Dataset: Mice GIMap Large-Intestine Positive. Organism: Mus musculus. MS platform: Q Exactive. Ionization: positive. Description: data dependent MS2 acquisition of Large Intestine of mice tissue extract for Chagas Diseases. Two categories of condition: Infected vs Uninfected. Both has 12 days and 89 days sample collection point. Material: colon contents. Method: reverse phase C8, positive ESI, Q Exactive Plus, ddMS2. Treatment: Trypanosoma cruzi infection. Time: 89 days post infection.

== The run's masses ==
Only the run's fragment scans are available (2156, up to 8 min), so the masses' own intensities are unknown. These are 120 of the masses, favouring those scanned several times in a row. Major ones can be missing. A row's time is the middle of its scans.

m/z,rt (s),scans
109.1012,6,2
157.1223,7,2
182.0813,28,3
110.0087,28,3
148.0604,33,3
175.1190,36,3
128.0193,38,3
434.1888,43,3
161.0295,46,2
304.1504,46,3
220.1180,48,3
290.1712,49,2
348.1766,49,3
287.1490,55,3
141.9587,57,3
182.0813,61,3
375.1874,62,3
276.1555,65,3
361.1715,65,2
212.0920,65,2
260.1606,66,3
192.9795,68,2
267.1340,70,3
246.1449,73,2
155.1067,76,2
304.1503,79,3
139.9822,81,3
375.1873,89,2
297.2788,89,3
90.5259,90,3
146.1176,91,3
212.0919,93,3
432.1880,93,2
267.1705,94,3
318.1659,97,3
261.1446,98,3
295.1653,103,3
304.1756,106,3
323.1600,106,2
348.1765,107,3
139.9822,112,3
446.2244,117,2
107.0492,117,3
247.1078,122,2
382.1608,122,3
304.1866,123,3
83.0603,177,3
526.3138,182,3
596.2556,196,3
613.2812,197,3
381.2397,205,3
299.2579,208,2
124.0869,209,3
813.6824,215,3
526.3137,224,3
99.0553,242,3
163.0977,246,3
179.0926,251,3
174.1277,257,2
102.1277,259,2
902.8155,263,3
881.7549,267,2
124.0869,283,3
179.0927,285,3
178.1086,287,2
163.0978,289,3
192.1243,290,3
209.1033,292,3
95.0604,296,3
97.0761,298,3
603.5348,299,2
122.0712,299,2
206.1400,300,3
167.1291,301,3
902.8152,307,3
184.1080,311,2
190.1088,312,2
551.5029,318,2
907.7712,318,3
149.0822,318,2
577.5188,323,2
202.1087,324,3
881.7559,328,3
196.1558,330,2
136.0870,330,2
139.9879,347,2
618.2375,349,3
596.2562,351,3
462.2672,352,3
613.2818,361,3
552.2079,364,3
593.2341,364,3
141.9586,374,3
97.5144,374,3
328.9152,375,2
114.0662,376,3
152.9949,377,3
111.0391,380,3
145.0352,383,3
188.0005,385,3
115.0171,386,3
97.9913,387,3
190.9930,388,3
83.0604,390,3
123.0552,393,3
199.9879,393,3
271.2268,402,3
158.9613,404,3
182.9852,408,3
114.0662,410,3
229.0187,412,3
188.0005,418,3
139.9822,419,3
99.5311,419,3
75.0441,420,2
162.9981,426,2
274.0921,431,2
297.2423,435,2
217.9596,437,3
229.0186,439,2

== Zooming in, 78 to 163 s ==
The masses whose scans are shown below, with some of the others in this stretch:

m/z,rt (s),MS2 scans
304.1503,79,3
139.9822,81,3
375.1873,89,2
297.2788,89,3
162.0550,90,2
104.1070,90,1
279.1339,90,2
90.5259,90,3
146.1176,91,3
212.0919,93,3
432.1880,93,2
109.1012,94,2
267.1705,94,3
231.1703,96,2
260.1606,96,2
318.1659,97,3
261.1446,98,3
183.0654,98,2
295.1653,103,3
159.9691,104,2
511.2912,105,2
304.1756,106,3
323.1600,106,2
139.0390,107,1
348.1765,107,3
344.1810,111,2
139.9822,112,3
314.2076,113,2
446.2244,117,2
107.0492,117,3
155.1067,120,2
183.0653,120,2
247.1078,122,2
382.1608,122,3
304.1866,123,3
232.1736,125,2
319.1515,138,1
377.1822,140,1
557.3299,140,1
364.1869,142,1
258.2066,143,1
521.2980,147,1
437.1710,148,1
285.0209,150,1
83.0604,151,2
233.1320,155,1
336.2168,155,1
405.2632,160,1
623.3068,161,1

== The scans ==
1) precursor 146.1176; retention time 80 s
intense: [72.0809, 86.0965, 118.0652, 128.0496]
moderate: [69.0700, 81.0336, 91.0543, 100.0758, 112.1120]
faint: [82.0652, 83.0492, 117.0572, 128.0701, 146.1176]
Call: The ion is C7H16NO2+.

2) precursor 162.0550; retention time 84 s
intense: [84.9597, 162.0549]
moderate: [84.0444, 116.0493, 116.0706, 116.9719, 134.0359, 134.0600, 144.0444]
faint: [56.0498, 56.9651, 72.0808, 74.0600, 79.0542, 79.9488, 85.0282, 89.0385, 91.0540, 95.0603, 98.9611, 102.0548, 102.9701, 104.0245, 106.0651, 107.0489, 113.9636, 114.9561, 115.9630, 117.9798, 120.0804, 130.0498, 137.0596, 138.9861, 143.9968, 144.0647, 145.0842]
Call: The ion is C9H8NO2+.

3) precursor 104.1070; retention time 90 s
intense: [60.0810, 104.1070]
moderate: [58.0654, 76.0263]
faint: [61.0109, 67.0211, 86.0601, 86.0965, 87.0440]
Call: Likely Choline, C[N+](C)(C)CCO (C5H14NO, [M]+). Estimated probability 0.76.
Peak formulas, by exact mass: 104.1070 = C5H14NO+ precursor; 86.0965 = C5H12N+ (loss of H2O); 60.0810 = C3H10N+ protonated trimethylamine; 58.0654 = C3H8N+ dimethyliminium
Candidates for C5H14NO [M]+, with the chance of each: Choline, C[N+](C)(C)CCO 0.76; something else 0.24

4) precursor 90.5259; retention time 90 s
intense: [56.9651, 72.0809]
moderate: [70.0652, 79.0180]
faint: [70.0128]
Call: Formula: undetermined. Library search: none.

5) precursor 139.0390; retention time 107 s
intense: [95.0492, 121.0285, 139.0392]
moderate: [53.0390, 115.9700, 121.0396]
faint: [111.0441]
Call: Likely formula C7H6O3 ([M+H]+, ion C7H7O3+). Estimated probability 0.97. Likely class: Benzene and substituted derivatives.
Peak formulas, by exact mass: 139.0392 = C7H7O3+ precursor; 121.0285 = C7H5O2+ (loss of H2O); 111.0441 = C6H7O2+ (loss of CO); 95.0492 = C6H7O+ (loss of CO2); 53.0390 = C4H5+ (loss of C3H2O3)
Candidates for C7H6O3 [M+H]+, with the chance of each: 4-Hydroxybenzoic acid, O=C(O)c1ccc(O)cc1 0.40; 3-hydroxybenzoic acid, O=C(O)c1cccc(O)c1 0.12; Salicylic acid, O=C(O)c1ccccc1O 0.03; something else 0.45

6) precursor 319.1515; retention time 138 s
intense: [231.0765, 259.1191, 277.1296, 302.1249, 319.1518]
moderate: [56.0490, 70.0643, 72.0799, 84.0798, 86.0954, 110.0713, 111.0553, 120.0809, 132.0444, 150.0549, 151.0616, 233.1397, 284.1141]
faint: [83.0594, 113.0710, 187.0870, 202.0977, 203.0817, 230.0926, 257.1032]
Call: Formula only (level 4): C14H18N6O3, [M+H]+.
Peak formulas, by exact mass: 319.1518 = C14H19N6O3+ precursor; 302.1249 = C14H16N5O3+ (loss of NH3); 284.1141 = C14H14N5O2+ (loss of H2O + NH3); 277.1296 = C13H17N4O3+ (loss of CH2N2); 259.1191 = C13H15N4O2+ (loss of CH4N2O); 257.1032 = C13H13N4O2+ (loss of CH6N2O); 233.1397 = C12H17N4O+ (loss of C2H2N2O2); 231.0765 = C12H11N2O3+ (loss of C2H8N4); 230.0926 = C12H12N3O2+ (loss of C2H7N3O); 203.0817 = C11H11N2O2+ (loss of C3H8N4O); 202.0977 = C11H12N3O+ (loss of C3H7N3O2); 187.0870 = C11H11N2O+ (loss of C3H8N4O2); 151.0616 = C6H7N4O+ (loss of C8H12N2O2); 150.0549 = C8H8NO2+ (loss of C6H11N5O); 132.0444 = C8H6NO+ (loss of C6H13N5O2); 120.0809 = C8H10N+ (loss of C6H9N5O3); 113.0710 = C5H9N2O+; 111.0553 = C5H7N2O+; 110.0713 = C5H8N3+; 84.0798 = C5H10N+; 72.0799 = C4H10N+; 70.0643 = C4H8N+; 56.0490 = C3H6N+

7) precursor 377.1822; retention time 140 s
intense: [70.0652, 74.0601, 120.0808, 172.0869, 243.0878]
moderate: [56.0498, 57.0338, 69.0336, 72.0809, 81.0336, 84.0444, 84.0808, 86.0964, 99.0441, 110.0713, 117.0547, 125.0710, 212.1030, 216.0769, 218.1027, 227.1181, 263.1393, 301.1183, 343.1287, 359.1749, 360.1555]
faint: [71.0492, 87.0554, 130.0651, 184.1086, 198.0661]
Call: Best ion formula, uncertain: C18H25N4O5+. Another ion of the same compound would help confirm this. Estimated probability 0.65.
Peak formulas, by exact mass: 360.1555 = C18H22N3O5+ (loss of NH3); 301.1183 = C16H17N2O4+ (loss of C2H8N2O); 263.1393 = C14H19N2O3+ (loss of C4H6N2O2); 243.0878 = C12H11N4O2+ (loss of C6H14O3); 227.1181 = C14H15N2O+ (loss of C4H10N2O4); 218.1027 = C9H16NO5+ (loss of C9H9N3); 216.0769 = C11H10N3O2+ (loss of C7H15NO3); 212.1030 = C9H14N3O3+ (loss of C9H11NO2); 198.0661 = C11H8N3O+ (loss of C7H17NO4); 184.1086 = C8H14N3O2+ (loss of C10H11NO3); 172.0869 = C10H10N3+; 130.0651 = C9H8N+; 125.0710 = C6H9N2O+; 120.0808 = C8H10N+; 117.0547 = C5H9O3+; 110.0713 = C5H8N3+; 99.0441 = C5H7O2+; 87.0554 = C3H7N2O+; 86.0964 = C5H12N+; 84.0808 = C5H10N+; 84.0444 = C4H6NO+; 81.0336 = C5H5O+; 74.0601 = C3H8NO+; 72.0809 = C4H10N+; 71.0492 = C4H7O+; 70.0652 = C4H8N+; 69.0336 = C4H5O+; 57.0338 = C3H5O+; 56.0498 = C3H6N+

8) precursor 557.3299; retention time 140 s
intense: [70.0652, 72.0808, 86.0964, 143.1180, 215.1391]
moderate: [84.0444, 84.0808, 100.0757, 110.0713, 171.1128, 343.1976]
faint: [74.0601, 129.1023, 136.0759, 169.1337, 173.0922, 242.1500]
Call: Likely formula C25H44N6O8 ([M+H]+, ion C25H45N6O8+). Estimated probability 0.99.
Peak formulas, by exact mass: 343.1976 = C15H27N4O5+; 242.1500 = C11H20N3O3+; 215.1391 = C10H19N2O3+; 173.0922 = C7H13N2O3+; 171.1128 = C8H15N2O2+; 169.1337 = C9H17N2O+; 143.1180 = C7H15N2O+; 136.0759 = C8H10NO+; 129.1023 = C6H13N2O+; 110.0713 = C5H8N3+; 100.0757 = C5H10NO+; 86.0964 = C5H12N+; 84.0808 = C5H10N+; 84.0444 = C4H6NO+; 74.0601 = C3H8NO+; 72.0808 = C4H10N+; 70.0652 = C4H8N+

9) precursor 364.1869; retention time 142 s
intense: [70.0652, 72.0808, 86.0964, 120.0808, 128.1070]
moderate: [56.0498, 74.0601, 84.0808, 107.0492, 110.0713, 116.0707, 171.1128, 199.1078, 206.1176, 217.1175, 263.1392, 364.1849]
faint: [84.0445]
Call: Likely formula C18H25N3O5 ([M+H]+, ion C18H26N3O5+). Estimated probability 0.99.
Peak formulas, by exact mass: 364.1849 = C18H26N3O5+ precursor; 263.1392 = C14H19N2O3+ (loss of C4H7NO2); 217.1175 = C9H17N2O4+ (loss of C9H9NO); 206.1176 = C12H16NO2+ (loss of C6H10N2O3); 199.1078 = C9H15N2O3+ (loss of C9H11NO2); 171.1128 = C8H15N2O2+ (loss of C10H11NO3); 128.1070 = C7H14NO+; 120.0808 = C8H10N+; 116.0707 = C5H10NO2+; 110.0713 = C5H8N3+; 107.0492 = C7H7O+; 86.0964 = C5H12N+; 84.0808 = C5H10N+; 84.0445 = C4H6NO+; 74.0601 = C3H8NO+; 72.0808 = C4H10N+; 70.0652 = C4H8N+; 56.0498 = C3H6N+
Candidates for C18H25N3O5 [M+H]+, with the chance of each: Thr-Pro-Phe, CC(O)C(N)C(=O)N1CCCC1C(=O)NC(Cc1ccccc1)C(=O)O 0.15; Thr-Phe-Pro, CC(O)C(N)C(=O)NC(Cc1ccccc1)C(=O)N1CCCC1C(=O)O 0.06; Pro-Thr-Phe, CC(O)C(NC(=O)C1CCCN1)C(=O)NC(Cc1ccccc1)C(=O)O 0.05; something else 0.74

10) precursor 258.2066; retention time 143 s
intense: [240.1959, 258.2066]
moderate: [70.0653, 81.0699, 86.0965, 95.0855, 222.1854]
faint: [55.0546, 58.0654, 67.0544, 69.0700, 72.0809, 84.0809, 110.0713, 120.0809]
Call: Likely formula C14H27NO3 ([M+H]+, ion C14H28NO3+). Estimated probability 0.96.
Peak formulas, by exact mass: 258.2066 = C14H28NO3+ precursor; 240.1959 = C14H26NO2+ (loss of H2O); 222.1854 = C14H24NO+ (loss of 2 H2O); 120.0809 = C8H10N+; 95.0855 = C7H11+ (loss of C7H17NO3); 86.0965 = C5H12N+ (loss of C9H16O3); 84.0809 = C5H10N+ (loss of C9H18O3); 81.0699 = C6H9+ (loss of C8H19NO3); 72.0809 = C4H10N+ (loss of C10H18O3); 70.0653 = C4H8N+ (loss of C10H20O3); 69.0700 = C5H9+ (loss of C9H19NO3); 67.0544 = C5H7+ (loss of C9H21NO3); 58.0654 = C3H8N+; 55.0546 = C4H7+
Candidates for C14H27NO3 [M+H]+, with the chance of each: CC1NC(CCCCCCCC(=O)O)CCC1O 0.46; something else 0.54

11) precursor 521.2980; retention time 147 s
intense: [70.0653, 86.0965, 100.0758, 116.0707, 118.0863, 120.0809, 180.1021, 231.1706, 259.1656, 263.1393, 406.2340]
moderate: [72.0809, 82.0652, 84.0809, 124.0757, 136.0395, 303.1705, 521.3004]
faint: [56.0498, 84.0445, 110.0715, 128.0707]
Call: Likely formula C26H40N4O7 ([M+H]+, ion C26H41N4O7+). Estimated probability 0.97.
Peak formulas, by exact mass: 521.3004 = C26H41N4O7+ precursor; 406.2340 = C21H32N3O5+ (loss of C5H9NO2); 303.1705 = C17H23N2O3+; 263.1393 = C14H19N2O3+; 259.1656 = C12H23N2O4+; 231.1706 = C11H23N2O3+; 180.1021 = C10H14NO2+; 136.0395 = C7H6NO2+; 128.0707 = C6H10NO2+; 124.0757 = C7H10NO+; 120.0809 = C8H10N+; 118.0863 = C5H12NO2+; 116.0707 = C5H10NO2+; 110.0715 = C5H8N3+; 100.0758 = C5H10NO+; 86.0965 = C5H12N+; 84.0809 = C5H10N+; 84.0445 = C4H6NO+; 82.0652 = C5H8N+; 72.0809 = C4H10N+; 70.0653 = C4H8N+; 56.0498 = C3H6N+

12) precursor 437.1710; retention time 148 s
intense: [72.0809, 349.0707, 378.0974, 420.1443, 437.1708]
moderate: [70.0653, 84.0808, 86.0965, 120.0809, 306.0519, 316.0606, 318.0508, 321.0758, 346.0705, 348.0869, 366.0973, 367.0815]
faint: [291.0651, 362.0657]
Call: Best ion formula, uncertain: C24H25N2O6+. Estimated probability 0.88.
Peak formulas, by exact mass: 437.1708 = C24H25N2O6+ precursor; 420.1443 = C24H22NO6+ (loss of NH3); 378.0974 = C21H16NO6+ (loss of C3H9N); 366.0973 = C20H16NO6+ (loss of C4H9N); 349.0707 = C20H13O6+ (loss of C4H12N2); 348.0869 = C20H14NO5+ (loss of C4H11NO); 321.0758 = C19H13O5+ (loss of C5H12N2O); 306.0519 = C18H10O5+•; 291.0651 = C18H11O4+ (loss of C6H14N2O2); 120.0809 = C8H10N+; 86.0965 = C5H12N+; 84.0808 = C5H10N+; 72.0809 = C4H10N+; 70.0653 = C4H8N+

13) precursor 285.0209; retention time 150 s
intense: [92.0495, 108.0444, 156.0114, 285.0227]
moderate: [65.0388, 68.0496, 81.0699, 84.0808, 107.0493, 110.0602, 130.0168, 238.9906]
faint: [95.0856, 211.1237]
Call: C10H9ClN4O2S, [M+H]+: Sulfachloropyridazine or an isomer (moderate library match). Nc1ccc(S(=O)(=O)Nc2ccc(Cl)nn2)cc1.
Peak formulas, by exact mass: 285.0227 = C10H10ClN4O2S+ precursor; 156.0114 = C6H6NO2S+ (loss of C4H4ClN3); 130.0168 = C4H5ClN3+ (loss of C6H5NO2S); 110.0602 = C6H8NO+ (loss of C4H2ClN3OS); 108.0444 = C6H6NO+ (loss of C4H4ClN3OS); 92.0495 = C6H6N+ (loss of C4H4ClN3O2S); 68.0496 = C4H6N+; 65.0388 = C5H5+

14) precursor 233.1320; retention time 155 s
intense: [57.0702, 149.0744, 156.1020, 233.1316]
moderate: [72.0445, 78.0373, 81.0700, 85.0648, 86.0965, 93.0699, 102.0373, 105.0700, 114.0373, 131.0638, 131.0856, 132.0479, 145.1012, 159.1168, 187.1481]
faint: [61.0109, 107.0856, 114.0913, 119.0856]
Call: Likely formula C10H20N2O2S ([M+H]+, ion C10H21N2O2S+). Estimated probability 0.97.
Peak formulas, by exact mass: 233.1316 = C10H21N2O2S+ precursor; 156.1020 = C8H14NO2+ (loss of C2H7NS); 149.0744 = C5H13N2OS+ (loss of C5H8O); 132.0479 = C5H10NOS+ (loss of C5H11NO); 131.0856 = C10H11+; 131.0638 = C5H11N2S+ (loss of C5H10O2); 119.0856 = C9H11+; 114.0913 = C6H12NO+ (loss of C4H9NOS); 114.0373 = C5H8NS+ (loss of C5H13NO2); 107.0856 = C8H11+; 105.0700 = C8H9+; 102.0373 = C4H8NS+ (loss of C6H13NO2); 93.0699 = C7H9+; 86.0965 = C5H12N+ (loss of C5H9NO2S); 85.0648 = C5H9O+ (loss of C5H12N2OS); 81.0700 = C6H9+ (loss of C4H12N2O2S); 78.0373 = C2H8NS+ (loss of C8H13NO2); 72.0445 = C3H6NO+ (loss of C7H15NOS); 61.0109 = C2H5S+ (loss of C8H16N2O2); 57.0702 = C4H9+ (loss of C6H12N2O2S)
Candidates for C10H20N2O2S [M+H]+, with the chance of each: CCC(C)C(=O)NCCC(=O)NCCS (in silico) 0.15; something else 0.85

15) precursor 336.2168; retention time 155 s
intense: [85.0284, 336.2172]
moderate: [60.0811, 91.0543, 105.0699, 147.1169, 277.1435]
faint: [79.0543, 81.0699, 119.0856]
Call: The ion is C19H30NO4+. Estimated probability 1.00. Likely class: Fatty Acyls.
Peak formulas, by exact mass: 336.2172 = C19H30NO4+ precursor; 277.1435 = C16H21O4+ (loss of C3H9N); 147.1169 = C11H15+ (loss of C8H15NO4); 119.0856 = C9H11+; 105.0699 = C8H9+; 91.0543 = C7H7+; 85.0284 = C4H5O2+; 81.0699 = C6H9+; 79.0543 = C6H7+; 60.0811 = C3H10N+

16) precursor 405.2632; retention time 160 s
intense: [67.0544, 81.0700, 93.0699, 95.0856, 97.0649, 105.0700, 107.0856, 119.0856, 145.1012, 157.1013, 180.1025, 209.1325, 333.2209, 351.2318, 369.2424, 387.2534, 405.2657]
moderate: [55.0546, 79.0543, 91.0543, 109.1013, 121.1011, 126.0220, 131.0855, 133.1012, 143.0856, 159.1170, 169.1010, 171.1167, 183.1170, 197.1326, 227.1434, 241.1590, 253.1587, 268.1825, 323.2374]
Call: Likely formula C24H36O5 ([M+H]+, ion C24H37O5+). Estimated probability 0.81. Likely class: Steroids and steroid derivatives.
Peak formulas, by exact mass: 405.2657 = C24H37O5+ precursor; 387.2534 = C24H35O4+ (loss of H2O); 369.2424 = C24H33O3+ (loss of 2 H2O); 351.2318 = C24H31O2+ (loss of 3 H2O); 333.2209 = C24H29O+; 323.2374 = C23H31O+; 268.1825 = C19H24O+•; 241.1590 = C17H21O+ (loss of C7H16O4); 227.1434 = C16H19O+ (loss of C8H18O4); 209.1325 = C16H17+; 197.1326 = C15H17+; 183.1170 = C14H15+; 171.1167 = C13H15+; 169.1010 = C13H13+; 159.1170 = C12H15+; 157.1013 = C12H13+; 145.1012 = C11H13+; 143.0856 = C11H11+; 133.1012 = C10H13+; 131.0855 = C10H11+; 121.1011 = C9H13+; 119.0856 = C9H11+; 109.1013 = C8H13+; 107.0856 = C8H11+; 105.0700 = C8H9+; 97.0649 = C6H9O+; 95.0856 = C7H11+; 93.0699 = C7H9+; 91.0543 = C7H7+; 81.0700 = C6H9+; 79.0543 = C6H7+; 67.0544 = C5H7+; 55.0546 = C4H7+
Candidates for C24H36O5 [M+H]+, with the chance of each: 12alpha-hydroxy-3,7-diketocholanic acid, CC(CCC(=O)O)C1CCC2C3C(=O)CC4CC(=O)CCC4(C)C3CC(O)C12C 0.15; 3alpha,12alpha-Dihydroxy-6-oxo-5beta-chol-7-en-24-oic Acid, CC(CCC(=O)O)C1CCC2C3=CC(=O)C4CC(O)CCC4(C)C3CC(O)C21C 0.09; 6,7-diketolithocholic acid, CC(CCC(=O)O)C1CCC2C3C(=O)C(=O)C4CC(O)CCC4(C)C3CCC12C 0.04; 3alpha-Hydroxy-1,7-dioxo-5beta-cholan-24-oic Acid, CC(CCC(=O)O)C1CCC2C3C(=O)CC4CC(O)CC(=O)C4(C)C3CCC12C 0.04; 2beta,3beta-Dihydroxy-6-oxo-5alpha-chol-7-en-24-oic acid, CC(CCC(=O)O)C1CCC2C3=CC(=O)C4CC(O)C(O)CC4(C)C3CCC21C 0.03; something else 0.65

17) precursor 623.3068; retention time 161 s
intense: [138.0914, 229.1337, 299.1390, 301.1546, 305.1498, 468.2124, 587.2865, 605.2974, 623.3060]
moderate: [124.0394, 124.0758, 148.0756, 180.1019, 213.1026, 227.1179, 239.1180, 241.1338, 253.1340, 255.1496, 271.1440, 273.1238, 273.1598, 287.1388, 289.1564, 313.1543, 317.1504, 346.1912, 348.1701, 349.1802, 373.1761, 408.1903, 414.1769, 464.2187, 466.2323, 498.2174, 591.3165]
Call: Likely formula C33H42N4O8 ([M+H]+, ion C33H43N4O8+). Estimated probability 0.91. Likely class: Tetrapyrroles and derivatives.
Peak formulas, by exact mass: 623.3060 = C33H43N4O8+ precursor; 605.2974 = C33H41N4O7+ (loss of H2O); 587.2865 = C33H39N4O6+ (loss of 2 H2O); 468.2124 = C25H30N3O6+ (loss of C8H13NO2); 466.2323 = C26H32N3O5+ (loss of C7H11NO3); 464.2187 = C26H30N3O5+ (loss of C7H13NO3); 408.1903 = C20H28N2O7+•; 373.1761 = C20H25N2O5+; 349.1802 = C23H25O3+; 348.1701 = C21H22N3O2+; 346.1912 = C22H24N3O+; 317.1504 = C17H21N2O4+; 313.1543 = C18H21N2O3+; 305.1498 = C16H21N2O4+; 301.1546 = C17H21N2O3+; 299.1390 = C17H19N2O3+; 289.1564 = C19H19N3+•; 287.1388 = C16H19N2O3+; 273.1598 = C16H21N2O2+; 273.1238 = C15H17N2O3+; 271.1440 = C16H19N2O2+; 255.1496 = C16H19N2O+; 253.1340 = C16H17N2O+; 241.1338 = C15H17N2O+; 239.1180 = C15H15N2O+; 229.1337 = C14H17N2O+; 227.1179 = C14H15N2O+; 213.1026 = C13H13N2O+; 180.1019 = C10H14NO2+; 148.0756 = C9H10NO+; 138.0914 = C8H12NO+; 124.0758 = C7H10NO+; 124.0394 = C6H6NO2+

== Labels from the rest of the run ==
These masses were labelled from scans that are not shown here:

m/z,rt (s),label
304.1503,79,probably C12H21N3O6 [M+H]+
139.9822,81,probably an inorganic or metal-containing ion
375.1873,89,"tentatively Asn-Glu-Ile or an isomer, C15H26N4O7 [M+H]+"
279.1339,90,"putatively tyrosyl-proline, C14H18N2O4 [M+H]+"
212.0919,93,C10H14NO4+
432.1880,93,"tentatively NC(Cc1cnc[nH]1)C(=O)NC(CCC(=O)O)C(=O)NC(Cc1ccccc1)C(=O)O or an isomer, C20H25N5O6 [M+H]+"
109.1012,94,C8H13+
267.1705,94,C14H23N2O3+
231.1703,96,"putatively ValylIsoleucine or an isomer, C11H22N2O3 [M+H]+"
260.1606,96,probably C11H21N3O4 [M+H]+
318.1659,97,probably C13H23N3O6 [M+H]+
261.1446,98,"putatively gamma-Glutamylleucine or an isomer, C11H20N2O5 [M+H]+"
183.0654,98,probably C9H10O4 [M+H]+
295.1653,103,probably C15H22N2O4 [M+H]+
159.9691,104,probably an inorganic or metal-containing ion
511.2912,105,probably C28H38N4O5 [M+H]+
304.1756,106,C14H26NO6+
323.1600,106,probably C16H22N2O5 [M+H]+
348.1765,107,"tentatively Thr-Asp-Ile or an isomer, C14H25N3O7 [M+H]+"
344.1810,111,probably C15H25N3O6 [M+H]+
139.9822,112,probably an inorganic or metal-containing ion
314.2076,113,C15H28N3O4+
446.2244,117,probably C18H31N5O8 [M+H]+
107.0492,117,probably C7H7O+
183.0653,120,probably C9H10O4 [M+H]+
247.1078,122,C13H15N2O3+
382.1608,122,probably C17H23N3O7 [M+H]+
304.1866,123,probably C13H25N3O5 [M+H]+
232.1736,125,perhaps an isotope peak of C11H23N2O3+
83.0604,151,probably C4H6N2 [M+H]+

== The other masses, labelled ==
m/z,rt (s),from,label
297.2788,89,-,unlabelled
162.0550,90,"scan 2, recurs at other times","probably C9H8NO2+ (perhaps background, or a peak's tail)"
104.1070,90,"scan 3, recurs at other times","likely Choline, C5H14NO [M]+ (perhaps background, or a peak's tail)"
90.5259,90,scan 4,unlabelled
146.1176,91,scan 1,probably C7H16NO2+
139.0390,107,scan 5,probably C7H6O3 [M+H]+
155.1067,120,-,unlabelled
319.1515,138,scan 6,probably C14H18N6O3 [M+H]+
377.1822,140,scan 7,tentatively C18H25N4O5+
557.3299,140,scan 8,probably C25H44N6O8 [M+H]+
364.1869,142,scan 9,probably C18H25N3O5 [M+H]+
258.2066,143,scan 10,probably C14H27NO3 [M+H]+
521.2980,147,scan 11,probably C26H40N4O7 [M+H]+
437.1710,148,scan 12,tentatively C24H25N2O6+
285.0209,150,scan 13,"tentatively Sulfachloropyridazine or an isomer, C10H9ClN4O2S [M+H]+, often an added standard"
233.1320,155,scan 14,probably C10H20N2O2S [M+H]+
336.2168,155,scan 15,C19H30NO4+
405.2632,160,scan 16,probably C24H36O5 [M+H]+
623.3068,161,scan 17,probably C33H42N4O8 [M+H]+